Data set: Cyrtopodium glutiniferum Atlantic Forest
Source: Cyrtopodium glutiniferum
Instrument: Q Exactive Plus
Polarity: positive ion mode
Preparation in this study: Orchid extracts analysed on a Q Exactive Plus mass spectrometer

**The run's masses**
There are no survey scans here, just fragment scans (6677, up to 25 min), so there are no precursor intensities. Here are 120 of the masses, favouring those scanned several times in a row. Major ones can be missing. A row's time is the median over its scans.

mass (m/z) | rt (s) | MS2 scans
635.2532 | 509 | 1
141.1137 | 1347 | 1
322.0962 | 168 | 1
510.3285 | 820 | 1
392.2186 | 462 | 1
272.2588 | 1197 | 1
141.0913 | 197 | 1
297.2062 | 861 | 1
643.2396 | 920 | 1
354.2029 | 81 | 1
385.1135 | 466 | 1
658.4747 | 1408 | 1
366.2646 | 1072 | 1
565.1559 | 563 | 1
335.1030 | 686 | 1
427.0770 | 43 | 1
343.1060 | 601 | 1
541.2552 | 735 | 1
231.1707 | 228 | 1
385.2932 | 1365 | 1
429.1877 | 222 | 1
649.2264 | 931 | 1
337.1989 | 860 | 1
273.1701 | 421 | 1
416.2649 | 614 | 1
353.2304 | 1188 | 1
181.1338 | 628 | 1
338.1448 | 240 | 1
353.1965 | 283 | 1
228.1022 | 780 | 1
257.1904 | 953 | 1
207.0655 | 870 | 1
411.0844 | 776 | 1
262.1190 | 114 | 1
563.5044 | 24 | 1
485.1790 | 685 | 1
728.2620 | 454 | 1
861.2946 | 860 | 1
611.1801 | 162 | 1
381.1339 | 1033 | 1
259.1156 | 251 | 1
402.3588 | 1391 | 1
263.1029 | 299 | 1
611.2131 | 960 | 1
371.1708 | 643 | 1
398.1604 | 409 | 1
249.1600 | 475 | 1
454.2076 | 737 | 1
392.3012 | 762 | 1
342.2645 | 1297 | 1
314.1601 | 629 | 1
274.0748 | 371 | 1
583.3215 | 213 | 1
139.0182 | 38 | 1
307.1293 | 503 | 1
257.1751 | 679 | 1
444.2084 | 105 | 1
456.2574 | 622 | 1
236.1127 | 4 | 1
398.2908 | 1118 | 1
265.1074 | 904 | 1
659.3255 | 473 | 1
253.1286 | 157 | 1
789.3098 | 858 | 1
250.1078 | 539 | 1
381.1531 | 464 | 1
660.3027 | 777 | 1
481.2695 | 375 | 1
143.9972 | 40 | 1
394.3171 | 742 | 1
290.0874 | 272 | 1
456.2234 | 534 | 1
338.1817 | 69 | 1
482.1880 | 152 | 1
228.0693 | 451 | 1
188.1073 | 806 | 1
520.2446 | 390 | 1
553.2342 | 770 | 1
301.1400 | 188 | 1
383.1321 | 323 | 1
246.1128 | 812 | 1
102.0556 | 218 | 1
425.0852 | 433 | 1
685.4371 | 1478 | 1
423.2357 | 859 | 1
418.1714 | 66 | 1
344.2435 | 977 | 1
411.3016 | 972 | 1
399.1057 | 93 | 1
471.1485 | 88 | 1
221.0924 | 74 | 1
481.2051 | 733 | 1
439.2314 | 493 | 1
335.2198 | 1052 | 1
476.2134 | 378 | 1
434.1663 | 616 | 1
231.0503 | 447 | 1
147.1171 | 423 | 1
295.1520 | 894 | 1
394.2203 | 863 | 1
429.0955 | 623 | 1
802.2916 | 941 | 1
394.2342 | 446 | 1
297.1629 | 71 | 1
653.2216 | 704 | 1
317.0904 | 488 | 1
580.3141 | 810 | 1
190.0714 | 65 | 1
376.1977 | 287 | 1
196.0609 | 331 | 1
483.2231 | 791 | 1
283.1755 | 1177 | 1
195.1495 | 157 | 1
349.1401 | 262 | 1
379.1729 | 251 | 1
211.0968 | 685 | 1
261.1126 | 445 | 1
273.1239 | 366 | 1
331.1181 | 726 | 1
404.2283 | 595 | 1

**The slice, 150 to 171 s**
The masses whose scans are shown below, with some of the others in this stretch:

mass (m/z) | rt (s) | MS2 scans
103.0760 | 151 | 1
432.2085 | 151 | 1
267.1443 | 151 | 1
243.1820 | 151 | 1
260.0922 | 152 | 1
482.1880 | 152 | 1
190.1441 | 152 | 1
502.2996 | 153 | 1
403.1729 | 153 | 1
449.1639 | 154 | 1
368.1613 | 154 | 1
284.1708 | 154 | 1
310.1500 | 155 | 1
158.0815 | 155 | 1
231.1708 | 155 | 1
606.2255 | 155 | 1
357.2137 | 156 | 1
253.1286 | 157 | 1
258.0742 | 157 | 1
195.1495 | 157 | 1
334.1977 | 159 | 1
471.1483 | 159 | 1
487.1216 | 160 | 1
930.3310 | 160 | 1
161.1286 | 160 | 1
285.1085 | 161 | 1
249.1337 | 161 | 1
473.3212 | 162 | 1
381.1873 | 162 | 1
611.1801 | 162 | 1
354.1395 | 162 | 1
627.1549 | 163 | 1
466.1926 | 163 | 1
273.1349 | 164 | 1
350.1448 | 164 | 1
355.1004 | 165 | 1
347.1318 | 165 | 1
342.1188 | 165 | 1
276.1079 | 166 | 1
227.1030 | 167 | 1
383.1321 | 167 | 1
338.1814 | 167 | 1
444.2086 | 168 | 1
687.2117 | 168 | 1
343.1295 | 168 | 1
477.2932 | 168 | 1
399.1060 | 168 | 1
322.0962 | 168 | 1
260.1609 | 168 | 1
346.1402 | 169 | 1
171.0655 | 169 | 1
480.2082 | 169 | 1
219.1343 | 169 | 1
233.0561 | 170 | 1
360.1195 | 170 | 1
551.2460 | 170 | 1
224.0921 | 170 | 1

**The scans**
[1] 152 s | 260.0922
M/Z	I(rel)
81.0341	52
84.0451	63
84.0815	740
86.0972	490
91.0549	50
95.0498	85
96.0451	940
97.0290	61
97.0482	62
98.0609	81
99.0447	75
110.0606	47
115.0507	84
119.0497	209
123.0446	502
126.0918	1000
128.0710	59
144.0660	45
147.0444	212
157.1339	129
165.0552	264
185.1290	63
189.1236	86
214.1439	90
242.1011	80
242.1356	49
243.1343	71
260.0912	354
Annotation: Ion formula probably C14H14NO4+. The call may need more than this one scan.

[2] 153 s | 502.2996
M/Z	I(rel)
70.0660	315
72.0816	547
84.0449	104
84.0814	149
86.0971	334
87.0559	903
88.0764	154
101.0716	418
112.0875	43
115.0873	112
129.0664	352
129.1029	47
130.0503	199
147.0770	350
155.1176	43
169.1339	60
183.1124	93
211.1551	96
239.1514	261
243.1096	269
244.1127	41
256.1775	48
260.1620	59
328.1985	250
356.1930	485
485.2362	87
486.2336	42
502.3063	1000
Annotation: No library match. No formula scored well. Fragments with one fitting formula: 147.0770 C5H11N2O3+, 130.0503 C5H8NO3+, 129.1029 C6H13N2O+, 129.0664 C5H9N2O2+, 115.0873 C5H11N2O+, 101.0716 C4H9N2O+, 88.0764 C4H10NO+, 87.0559 C3H7N2O+, 86.0971 C5H12N+, 84.0814 C5H10N+, 84.0449 C4H6NO+, 72.0816 C4H10N+, 70.0660 C4H8N+.

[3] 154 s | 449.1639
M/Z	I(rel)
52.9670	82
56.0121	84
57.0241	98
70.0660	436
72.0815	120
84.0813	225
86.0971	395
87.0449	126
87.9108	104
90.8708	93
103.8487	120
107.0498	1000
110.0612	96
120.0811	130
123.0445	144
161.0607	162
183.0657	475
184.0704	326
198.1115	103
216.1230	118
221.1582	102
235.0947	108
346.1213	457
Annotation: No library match. No formula scored well. Fragments with one fitting formula: 123.0445 C7H7O2+, 120.0811 C8H10N+, 110.0612 C6H8NO+, 107.0498 C7H7O+, 87.0449 C4H7O2+, 86.0971 C5H12N+, 84.0813 C5H10N+, 72.0815 C4H10N+, 70.0660 C4H8N+.

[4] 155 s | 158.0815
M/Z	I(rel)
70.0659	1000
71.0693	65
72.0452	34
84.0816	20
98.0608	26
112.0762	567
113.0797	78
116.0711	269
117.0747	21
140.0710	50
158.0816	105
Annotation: Likely N-acetylproline, CC(=O)N1CCCC1C(=O)O (C7H11NO3, [M+H]+). (p = 0.81). Class: Carboxylic acids and derivatives.
Assigned peaks: 158.0816 = C7H12NO3+ precursor | 140.0710 = C7H10NO2+ (loss of H2O) | 116.0711 = C5H10NO2+ (loss of C2H2O) | 112.0762 = C6H10NO+ (loss of CH2O2) | 70.0659 = C4H8N+ pyrrolinium (proline/pyrrolidine immonium)
Candidates for C7H11NO3 [M+H]+, with the chance of each: N-acetylproline, CC(=O)N1CCCC1C(=O)O, p=81% | none of these, p=19%

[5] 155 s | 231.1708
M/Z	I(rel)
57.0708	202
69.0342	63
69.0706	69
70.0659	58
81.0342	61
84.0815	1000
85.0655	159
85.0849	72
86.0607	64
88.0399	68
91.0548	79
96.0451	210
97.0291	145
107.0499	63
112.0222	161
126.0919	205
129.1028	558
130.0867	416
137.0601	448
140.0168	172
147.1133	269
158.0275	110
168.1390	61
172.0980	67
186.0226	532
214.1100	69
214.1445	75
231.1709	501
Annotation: Ion C11H23N2O3+, likely [M+H]+ of C11H22N2O3; structure open. (p = 0.84). Class: Carboxylic acids and derivatives.
Assigned peaks: 231.1709 = C11H23N2O3+ precursor | 214.1445 = C11H20NO3+ (loss of NH3) | 172.0980 = C8H14NO3+ (loss of C3H9N) | 168.1390 = C10H18NO+ (loss of CH5NO2) | 147.1133 = C6H15N2O2+ (loss of C5H8O) | 130.0867 = C6H12NO2+ | 129.1028 = C6H13N2O+ | 126.0919 = C7H12NO+ | 107.0499 = C7H7O+ | 97.0291 = C5H5O2+ | 96.0451 = C5H6NO+ | 91.0548 = C7H7+ | 88.0399 = C3H6NO2+ | 86.0607 = C4H8NO+ | 85.0655 = C5H9O+ | 84.0815 = C5H10N+ | 81.0342 = C5H5O+ | 70.0659 = C4H8N+ | 69.0706 = C5H9+ | 69.0342 = C4H5O+ | 57.0708 = C4H9+
Candidates for C11H22N2O3 [M+H]+, with the chance of each: 6-amino-2-(3-methylbutanoylamino)hexanoic acid, CC(C)CC(=O)NC(CCCCN)C(=O)O, p=10% | 6-amino-2-(2-methylbutanoylamino)hexanoic acid, CCC(C)C(=O)NC(CCCCN)C(=O)O, p=8% | Lys-C5:0, CCCCC(=O)NC(CCCCN)C(=O)O (in silico), p=8% | 2-amino-6-(pentanoylamino)hexanoic acid, CCCCC(=O)NCCCCC(N)C(=O)O (in silico), p=3% | none of these, p=71%

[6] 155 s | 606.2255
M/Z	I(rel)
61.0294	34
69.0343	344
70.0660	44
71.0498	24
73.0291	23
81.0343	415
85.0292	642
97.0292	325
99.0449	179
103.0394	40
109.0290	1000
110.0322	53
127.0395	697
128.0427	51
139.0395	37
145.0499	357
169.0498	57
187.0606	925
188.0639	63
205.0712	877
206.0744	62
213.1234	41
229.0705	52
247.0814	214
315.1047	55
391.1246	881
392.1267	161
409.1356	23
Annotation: Ion C22H40NO18+, likely [M+NH4]+ of C22H36O18; structure open. (p = 0.99). Class: Organooxygen compounds.
Assigned peaks: 205.0712 = C8H13O6+ | 187.0606 = C8H11O5+ | 169.0498 = C8H9O4+ | 145.0499 = C6H9O4+ | 127.0395 = C6H7O3+ | 109.0290 = C6H5O2+ | 99.0449 = C5H7O2+ | 97.0292 = C5H5O2+ | 85.0292 = C4H5O2+ | 81.0343 = C5H5O+ | 69.0343 = C4H5O+

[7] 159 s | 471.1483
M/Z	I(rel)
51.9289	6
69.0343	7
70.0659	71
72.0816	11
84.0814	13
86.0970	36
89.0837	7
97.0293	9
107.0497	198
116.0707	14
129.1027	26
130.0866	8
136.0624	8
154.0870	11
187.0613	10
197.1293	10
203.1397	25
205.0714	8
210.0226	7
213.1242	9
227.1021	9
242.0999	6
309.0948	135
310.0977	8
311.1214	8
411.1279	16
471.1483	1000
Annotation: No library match. Candidate ion formulas, none certain: C17H23N6O10+, score 0.20. Fragments with one fitting formula: 154.0870 C8H12NO2+, 129.1027 C6H13N2O+, 116.0707 C5H10NO2+, 107.0497 C7H7O+, 86.0970 C5H12N+, 84.0814 C5H10N+, 72.0816 C4H10N+, 70.0659 C4H8N+.

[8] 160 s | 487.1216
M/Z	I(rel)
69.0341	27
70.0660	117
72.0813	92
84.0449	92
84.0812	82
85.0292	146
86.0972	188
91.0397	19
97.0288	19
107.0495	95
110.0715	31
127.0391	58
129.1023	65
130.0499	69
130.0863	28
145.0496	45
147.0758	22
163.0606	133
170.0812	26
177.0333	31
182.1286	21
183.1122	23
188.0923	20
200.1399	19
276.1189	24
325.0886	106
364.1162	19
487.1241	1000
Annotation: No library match. Candidate ion formulas, none certain: C20H19N6O9+, score 0.11. Fragments with one fitting formula: 110.0715 C5H8N3+, 107.0495 C7H7O+, 97.0288 C5H5O2+, 91.0397 C3H7O3+, 86.0972 C5H12N+, 85.0292 C4H5O2+, 84.0812 C5H10N+, 84.0449 C4H6NO+, 72.0813 C4H10N+, 70.0660 C4H8N+, 69.0341 C4H5O+.

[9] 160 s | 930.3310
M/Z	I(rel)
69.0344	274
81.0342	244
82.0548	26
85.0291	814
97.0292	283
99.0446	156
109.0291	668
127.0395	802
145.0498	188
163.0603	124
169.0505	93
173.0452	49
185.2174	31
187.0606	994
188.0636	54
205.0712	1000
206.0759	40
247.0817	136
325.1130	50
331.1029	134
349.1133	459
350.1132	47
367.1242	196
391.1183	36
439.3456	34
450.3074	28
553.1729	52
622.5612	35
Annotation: Ion C34H60NO28+, likely [M+NH4]+ of C34H56O28; structure open. (p = 0.93). Class: Organooxygen compounds.
Assigned peaks: 247.0817 = C10H15O7+ | 205.0712 = C8H13O6+ | 187.0606 = C8H11O5+ | 173.0452 = C7H9O5+ | 169.0505 = C8H9O4+ | 163.0603 = C6H11O5+ | 145.0498 = C6H9O4+ | 127.0395 = C6H7O3+ | 109.0291 = C6H5O2+ | 99.0446 = C5H7O2+ | 97.0292 = C5H5O2+ | 85.0291 = C4H5O2+ | 81.0342 = C5H5O+ | 69.0344 = C4H5O+

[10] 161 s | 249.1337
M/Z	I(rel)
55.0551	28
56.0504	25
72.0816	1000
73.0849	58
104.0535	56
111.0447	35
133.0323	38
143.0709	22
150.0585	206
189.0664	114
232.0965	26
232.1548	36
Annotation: Ion formula probably C11H21O6+. Another ion of the same compound would help confirm this. Much of the strong signal is not assigned to this ion.

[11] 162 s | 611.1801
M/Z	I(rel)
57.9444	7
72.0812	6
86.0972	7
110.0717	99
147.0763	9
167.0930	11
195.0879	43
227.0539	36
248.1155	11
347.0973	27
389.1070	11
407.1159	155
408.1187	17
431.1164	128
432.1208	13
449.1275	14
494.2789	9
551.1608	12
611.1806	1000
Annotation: Ion C22H36NaO18+, likely [M+Na]+ of C22H36O18; structure open.

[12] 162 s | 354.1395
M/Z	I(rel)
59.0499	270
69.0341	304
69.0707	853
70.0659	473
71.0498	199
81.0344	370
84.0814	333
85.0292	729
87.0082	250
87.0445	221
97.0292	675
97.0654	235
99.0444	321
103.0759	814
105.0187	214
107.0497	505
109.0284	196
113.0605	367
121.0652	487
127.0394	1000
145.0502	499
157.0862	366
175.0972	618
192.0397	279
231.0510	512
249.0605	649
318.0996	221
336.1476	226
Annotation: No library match. No formula scored well. Fragments with one fitting formula: 145.0502 C6H9O4+, 127.0394 C6H7O3+, 121.0652 C8H9O+, 113.0605 C6H9O2+, 107.0497 C7H7O+, 105.0187 C3H5O4+, 103.0759 C5H11O2+, 99.0444 C5H7O2+, 97.0654 C6H9O+, 97.0292 C5H5O2+, 87.0445 C4H7O2+, 87.0082 C3H3O3+, 85.0292 C4H5O2+, 84.0814 C5H10N+, 81.0344 C5H5O+, 71.0498 C4H7O+, 70.0659 C4H8N+, 69.0707 C5H9+, 69.0341 C4H5O+, 59.0499 C3H7O+.

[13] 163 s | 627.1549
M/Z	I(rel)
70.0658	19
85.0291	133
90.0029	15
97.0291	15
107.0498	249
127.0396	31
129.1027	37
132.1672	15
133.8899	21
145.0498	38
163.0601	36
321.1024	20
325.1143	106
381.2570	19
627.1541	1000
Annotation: Appears at about the same time as scan 11, and the two masses fit one molecule, C22H36O18, as [M+Na]+ there and [M+K]+ here. Without that clue: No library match. No formula scored well. Fragments with one fitting formula: 129.1027 C6H13N2O+, 127.0396 C6H7O3+, 107.0498 C7H7O+, 97.0291 C5H5O2+, 85.0291 C4H5O2+, 70.0658 C4H8N+.

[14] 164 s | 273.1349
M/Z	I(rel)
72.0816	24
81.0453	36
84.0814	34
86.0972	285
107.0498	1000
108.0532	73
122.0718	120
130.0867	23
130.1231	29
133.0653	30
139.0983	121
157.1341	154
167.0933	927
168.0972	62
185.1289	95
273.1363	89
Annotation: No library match. Candidate ion formulas, none certain: C14H17N4O2+, score 0.63. Top candidate: [M+H]+ of C14H16N4O2. If C14H17N4O2+: peaks explained: 167.0933 C7H11N4O+, 139.0983 C6H11N4+, 122.0718 C6H8N3+, 107.0498 C7H7O+, 86.0972 C5H12N+.

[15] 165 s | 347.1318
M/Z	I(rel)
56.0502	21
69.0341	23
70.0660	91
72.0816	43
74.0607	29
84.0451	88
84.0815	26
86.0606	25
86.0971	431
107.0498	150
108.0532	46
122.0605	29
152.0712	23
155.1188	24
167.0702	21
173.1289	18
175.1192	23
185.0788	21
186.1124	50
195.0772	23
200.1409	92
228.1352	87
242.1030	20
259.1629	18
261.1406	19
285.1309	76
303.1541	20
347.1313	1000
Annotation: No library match. Candidate ion formulas, none certain: C11H19N6O7+, score 0.12. Fragments with one fitting formula: 155.1188 C8H15N2O+, 152.0712 C8H10NO2+, 122.0605 C7H8NO+, 107.0498 C7H7O+, 86.0971 C5H12N+, 86.0606 C4H8NO+, 84.0815 C5H10N+, 84.0451 C4H6NO+, 74.0607 C3H8NO+, 72.0816 C4H10N+, 70.0660 C4H8N+, 69.0341 C4H5O+.

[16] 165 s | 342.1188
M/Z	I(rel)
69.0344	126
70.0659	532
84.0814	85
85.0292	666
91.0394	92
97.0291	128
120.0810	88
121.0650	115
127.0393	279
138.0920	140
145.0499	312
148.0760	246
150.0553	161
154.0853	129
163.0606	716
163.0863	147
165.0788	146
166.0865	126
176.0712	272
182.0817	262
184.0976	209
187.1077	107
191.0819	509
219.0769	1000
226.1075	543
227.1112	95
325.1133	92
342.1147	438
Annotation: Ion C15H20NO8+, likely [M+H]+ of C15H19NO8; structure open. (p = 0.85).
Assigned peaks: 184.0976 = C9H14NO3+ | 182.0817 = C9H12NO3+ | 176.0712 = C10H10NO2+ | 166.0865 = C9H12NO2+ | 165.0788 = C9H11NO2+• | 163.0606 = C6H11O5+ | 150.0553 = C8H8NO2+ | 148.0760 = C9H10NO+ | 145.0499 = C6H9O4+ | 138.0920 = C8H12NO+ | 127.0393 = C6H7O3+ | 121.0650 = C8H9O+ | 120.0810 = C8H10N+ | 97.0291 = C5H5O2+ | 91.0394 = C3H7O3+ | 85.0292 = C4H5O2+ | 84.0814 = C5H10N+ | 70.0659 = C4H8N+ | 69.0344 = C4H5O+

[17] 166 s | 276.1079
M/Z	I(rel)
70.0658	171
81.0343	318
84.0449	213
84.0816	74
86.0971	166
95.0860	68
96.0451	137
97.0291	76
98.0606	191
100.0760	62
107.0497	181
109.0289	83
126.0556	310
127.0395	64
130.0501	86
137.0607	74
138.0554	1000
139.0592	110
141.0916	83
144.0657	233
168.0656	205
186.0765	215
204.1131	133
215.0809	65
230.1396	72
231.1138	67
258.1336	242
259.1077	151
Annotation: [M+H-H2O]+ of C11H19NO8; a weak lead is N-Acetylmuramic Acid, CC(=O)NC1C(O)OC(CO)C(O)C1OC(C)C(=O)O or something close to it. (p = 0.68). Class: Organooxygen compounds.
Assigned peaks: 186.0765 = C8H12NO4+ (loss of C3H6O3) | 168.0656 = C8H10NO3+ | 144.0657 = C6H10NO3+ | 141.0916 = C8H13O2+ | 138.0554 = C7H8NO2+ | 137.0607 = C8H9O2+ | 130.0501 = C5H8NO3+ | 127.0395 = C6H7O3+ | 126.0556 = C6H8NO2+ | 109.0289 = C6H5O2+ | 107.0497 = C7H7O+ | 100.0760 = C5H10NO+ | 98.0606 = C5H8NO+ | 97.0291 = C5H5O2+ | 96.0451 = C5H6NO+ | 95.0860 = C7H11+ | 86.0971 = C5H12N+ | 84.0816 = C5H10N+ | 84.0449 = C4H6NO+ | 81.0343 = C5H5O+ | 70.0658 = C4H8N+
Candidates, with the chance of each: N-Acetylmuramic Acid, CC(=O)NC1C(O)OC(CO)C(O)C1OC(C)C(=O)O as [M+H-H2O]+, p=42% | CC(O)=NC1C2OCC(O2)C(O)C1OC(C)C(=O)O as [M+H]+, p=17% | none of these, p=41%

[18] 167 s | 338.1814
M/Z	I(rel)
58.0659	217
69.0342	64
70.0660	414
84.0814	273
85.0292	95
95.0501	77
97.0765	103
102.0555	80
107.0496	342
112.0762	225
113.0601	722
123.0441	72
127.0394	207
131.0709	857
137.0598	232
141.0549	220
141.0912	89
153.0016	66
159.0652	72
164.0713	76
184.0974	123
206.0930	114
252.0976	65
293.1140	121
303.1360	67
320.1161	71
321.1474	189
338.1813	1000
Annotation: Ion formula probably C14H28NO8+. (p = 0.65).
Assigned peaks: 338.1813 = C14H28NO8+ precursor | 184.0974 = C9H14NO3+ | 164.0713 = C9H10NO2+ | 159.0652 = C7H11O4+ | 141.0912 = C8H13O2+ | 141.0549 = C7H9O3+ | 137.0598 = C8H9O2+ | 131.0709 = C6H11O3+ | 127.0394 = C6H7O3+ | 123.0441 = C7H7O2+ | 113.0601 = C6H9O2+ | 107.0496 = C7H7O+ | 95.0501 = C6H7O+ | 85.0292 = C4H5O2+ | 69.0342 = C4H5O+

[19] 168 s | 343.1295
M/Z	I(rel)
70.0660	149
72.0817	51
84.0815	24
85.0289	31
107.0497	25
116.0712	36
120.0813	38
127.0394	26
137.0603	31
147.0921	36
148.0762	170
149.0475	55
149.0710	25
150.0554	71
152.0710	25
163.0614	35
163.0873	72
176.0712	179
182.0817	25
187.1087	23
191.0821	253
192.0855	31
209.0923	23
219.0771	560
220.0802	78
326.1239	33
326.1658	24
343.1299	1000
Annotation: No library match. Candidate ion formulas, none certain: C18H19N2O5+, score 0.77. Top candidate: [M+H]+ of C18H18N2O5. If C18H19N2O5+: assigned ions: 219.0771 C11H11N2O3+, 209.0923 C10H13N2O3+, 191.0821 C10H11N2O2+, 182.0817 C9H12NO3+, 176.0712 C10H10NO2+, 163.0873 C9H11N2O+, 163.0614 C6H11O5+, 152.0710 C8H10NO2+, 150.0554 C8H8NO2+, 149.0710 C8H9N2O+, 148.0762 C9H10NO+, 147.0921 C9H11N2+, 137.0603 C8H9O2+, 127.0394 C6H7O3+, 120.0813 C8H10N+, 116.0712 C5H10NO2+, 107.0497 C7H7O+, 85.0289 C4H5O2+, 84.0815 C5H10N+, 72.0817 C4H10N+, 70.0660 C4H8N+.

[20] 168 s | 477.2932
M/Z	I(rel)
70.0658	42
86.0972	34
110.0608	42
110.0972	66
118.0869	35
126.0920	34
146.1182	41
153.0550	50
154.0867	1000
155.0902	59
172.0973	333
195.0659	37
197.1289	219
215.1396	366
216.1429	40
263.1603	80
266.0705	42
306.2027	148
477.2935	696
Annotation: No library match. No formula scored well. Fragments with one fitting formula: 172.0973 C8H14NO3+, 154.0867 C8H12NO2+, 110.0972 C7H12N+.

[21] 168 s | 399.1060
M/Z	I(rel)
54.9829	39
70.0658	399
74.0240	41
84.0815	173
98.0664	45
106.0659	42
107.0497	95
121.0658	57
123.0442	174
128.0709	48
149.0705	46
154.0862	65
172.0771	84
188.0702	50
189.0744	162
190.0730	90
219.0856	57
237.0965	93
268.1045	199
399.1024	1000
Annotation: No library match. No formula scored well. Fragments with one fitting formula: 128.0709 C6H10NO2+, 123.0442 C7H7O2+, 121.0658 C8H9O+, 107.0497 C7H7O+, 106.0659 C7H8N+, 84.0815 C5H10N+, 74.0240 C2H4NO2+, 70.0658 C4H8N+.

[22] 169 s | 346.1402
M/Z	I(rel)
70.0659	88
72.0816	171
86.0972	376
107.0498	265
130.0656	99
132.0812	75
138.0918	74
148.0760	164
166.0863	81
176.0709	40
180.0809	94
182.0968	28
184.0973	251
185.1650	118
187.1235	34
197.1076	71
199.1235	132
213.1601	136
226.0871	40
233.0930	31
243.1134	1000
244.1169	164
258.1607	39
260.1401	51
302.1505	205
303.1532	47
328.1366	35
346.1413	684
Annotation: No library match. Candidate ion formulas, none certain: C17H20N3O5+, score 0.69. Top candidate: [M+H]+ of C17H19N3O5. If C17H20N3O5+: assigned ions: 260.1401 C14H18N3O2+, 243.1134 C14H15N2O2+, 199.1235 C13H15N2+, 197.1076 C13H13N2+, 184.0973 C9H14NO3+, 180.0809 C13H10N+, 166.0863 C9H12NO2+, 148.0760 C9H10NO+, 138.0918 C8H12NO+, 132.0812 C9H10N+, 130.0656 C9H8N+, 107.0498 C7H7O+, 86.0972 C5H12N+, 72.0816 C4H10N+, 70.0659 C4H8N+. Mass differences fit CO2 to 302.1505.

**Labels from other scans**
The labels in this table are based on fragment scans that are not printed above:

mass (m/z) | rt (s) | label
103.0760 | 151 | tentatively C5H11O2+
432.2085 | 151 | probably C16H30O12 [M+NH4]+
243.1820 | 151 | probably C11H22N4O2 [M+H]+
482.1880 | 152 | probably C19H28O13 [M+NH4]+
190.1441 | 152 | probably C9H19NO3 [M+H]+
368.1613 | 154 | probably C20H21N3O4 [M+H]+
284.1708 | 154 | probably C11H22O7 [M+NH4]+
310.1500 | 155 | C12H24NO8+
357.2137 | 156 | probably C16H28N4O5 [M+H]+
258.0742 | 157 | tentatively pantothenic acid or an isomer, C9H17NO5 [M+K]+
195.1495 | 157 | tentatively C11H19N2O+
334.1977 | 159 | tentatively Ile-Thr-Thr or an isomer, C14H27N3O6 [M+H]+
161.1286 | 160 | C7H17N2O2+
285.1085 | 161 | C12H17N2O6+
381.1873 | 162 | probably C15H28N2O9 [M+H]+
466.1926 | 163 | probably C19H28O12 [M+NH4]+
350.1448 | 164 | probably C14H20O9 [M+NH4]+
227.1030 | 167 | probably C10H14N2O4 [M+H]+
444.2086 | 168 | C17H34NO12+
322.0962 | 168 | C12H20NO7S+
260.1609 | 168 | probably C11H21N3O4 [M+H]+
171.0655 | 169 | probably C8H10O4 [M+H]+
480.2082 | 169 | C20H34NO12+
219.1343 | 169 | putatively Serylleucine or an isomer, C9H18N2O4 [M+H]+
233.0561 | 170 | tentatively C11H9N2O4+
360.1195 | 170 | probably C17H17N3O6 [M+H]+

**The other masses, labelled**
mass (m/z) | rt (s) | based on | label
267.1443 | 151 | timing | probably [M+H]+ of the molecule that gives 284.1708 (C11H22O7)
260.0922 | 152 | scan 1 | tentatively C14H14NO4+
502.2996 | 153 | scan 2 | unlabelled
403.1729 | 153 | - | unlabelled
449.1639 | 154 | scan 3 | unlabelled
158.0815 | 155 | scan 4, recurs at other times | likely N-acetylproline, C7H11NO3 [M+H]+ (perhaps background, or a peak's tail)
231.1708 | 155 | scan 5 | probably C11H22N2O3 [M+H]+
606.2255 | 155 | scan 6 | probably C22H36O18 [M+NH4]+
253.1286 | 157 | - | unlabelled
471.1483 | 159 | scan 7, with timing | probably [M+Na]+ of the molecule that gives 466.1926 (C19H28O12)
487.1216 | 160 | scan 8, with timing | probably [M+K]+ of the molecule that gives 466.1926 (C19H28O12)
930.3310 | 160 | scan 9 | probably C34H56O28 [M+NH4]+
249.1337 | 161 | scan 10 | tentatively C11H21O6+ (the spectrum may be mixed)
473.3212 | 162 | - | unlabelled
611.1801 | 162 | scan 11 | probably C22H36O18 [M+Na]+
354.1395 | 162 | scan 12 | unlabelled
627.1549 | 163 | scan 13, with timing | probably [M+K]+ of the molecule that gives 611.1801 (C22H36O18)
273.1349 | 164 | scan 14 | unlabelled
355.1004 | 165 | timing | probably [M+Na]+ of the molecule that gives 350.1448 (C14H20O9)
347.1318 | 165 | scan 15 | unlabelled
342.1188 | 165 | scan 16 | probably C15H19NO8 [M+H]+
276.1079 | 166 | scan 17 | tentatively N-Acetylmuramic Acid or an isomer, C11H19NO8 [M+H-H2O]+
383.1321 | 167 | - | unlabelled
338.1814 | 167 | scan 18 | tentatively C14H28NO8+
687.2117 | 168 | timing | probably [2M+Na]+ of the molecule that gives 350.1448 (C14H20O9)
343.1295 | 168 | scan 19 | unlabelled
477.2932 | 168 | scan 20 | unlabelled
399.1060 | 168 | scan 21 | unlabelled
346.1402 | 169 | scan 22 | unlabelled
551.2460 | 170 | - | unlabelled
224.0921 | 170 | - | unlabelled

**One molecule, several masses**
- At 154 s, 2 masses probably come from one molecule, C11H22O7: 284.1708 [M+NH4]+ and 267.1443 [M+H]+.
- At 162 s, 2 masses probably come from one molecule, C22H36O18: 611.1801 [M+Na]+ and 627.1549 [M+K]+.
- At 163 s, 3 masses probably come from one molecule, C19H28O12: 466.1926 [M+NH4]+, 471.1483 [M+Na]+ and 487.1216 [M+K]+.
- At 164 s, 3 masses probably come from one molecule, C14H20O9: 350.1448 [M+NH4]+, 355.1004 [M+Na]+ and 687.2117 [2M+Na]+.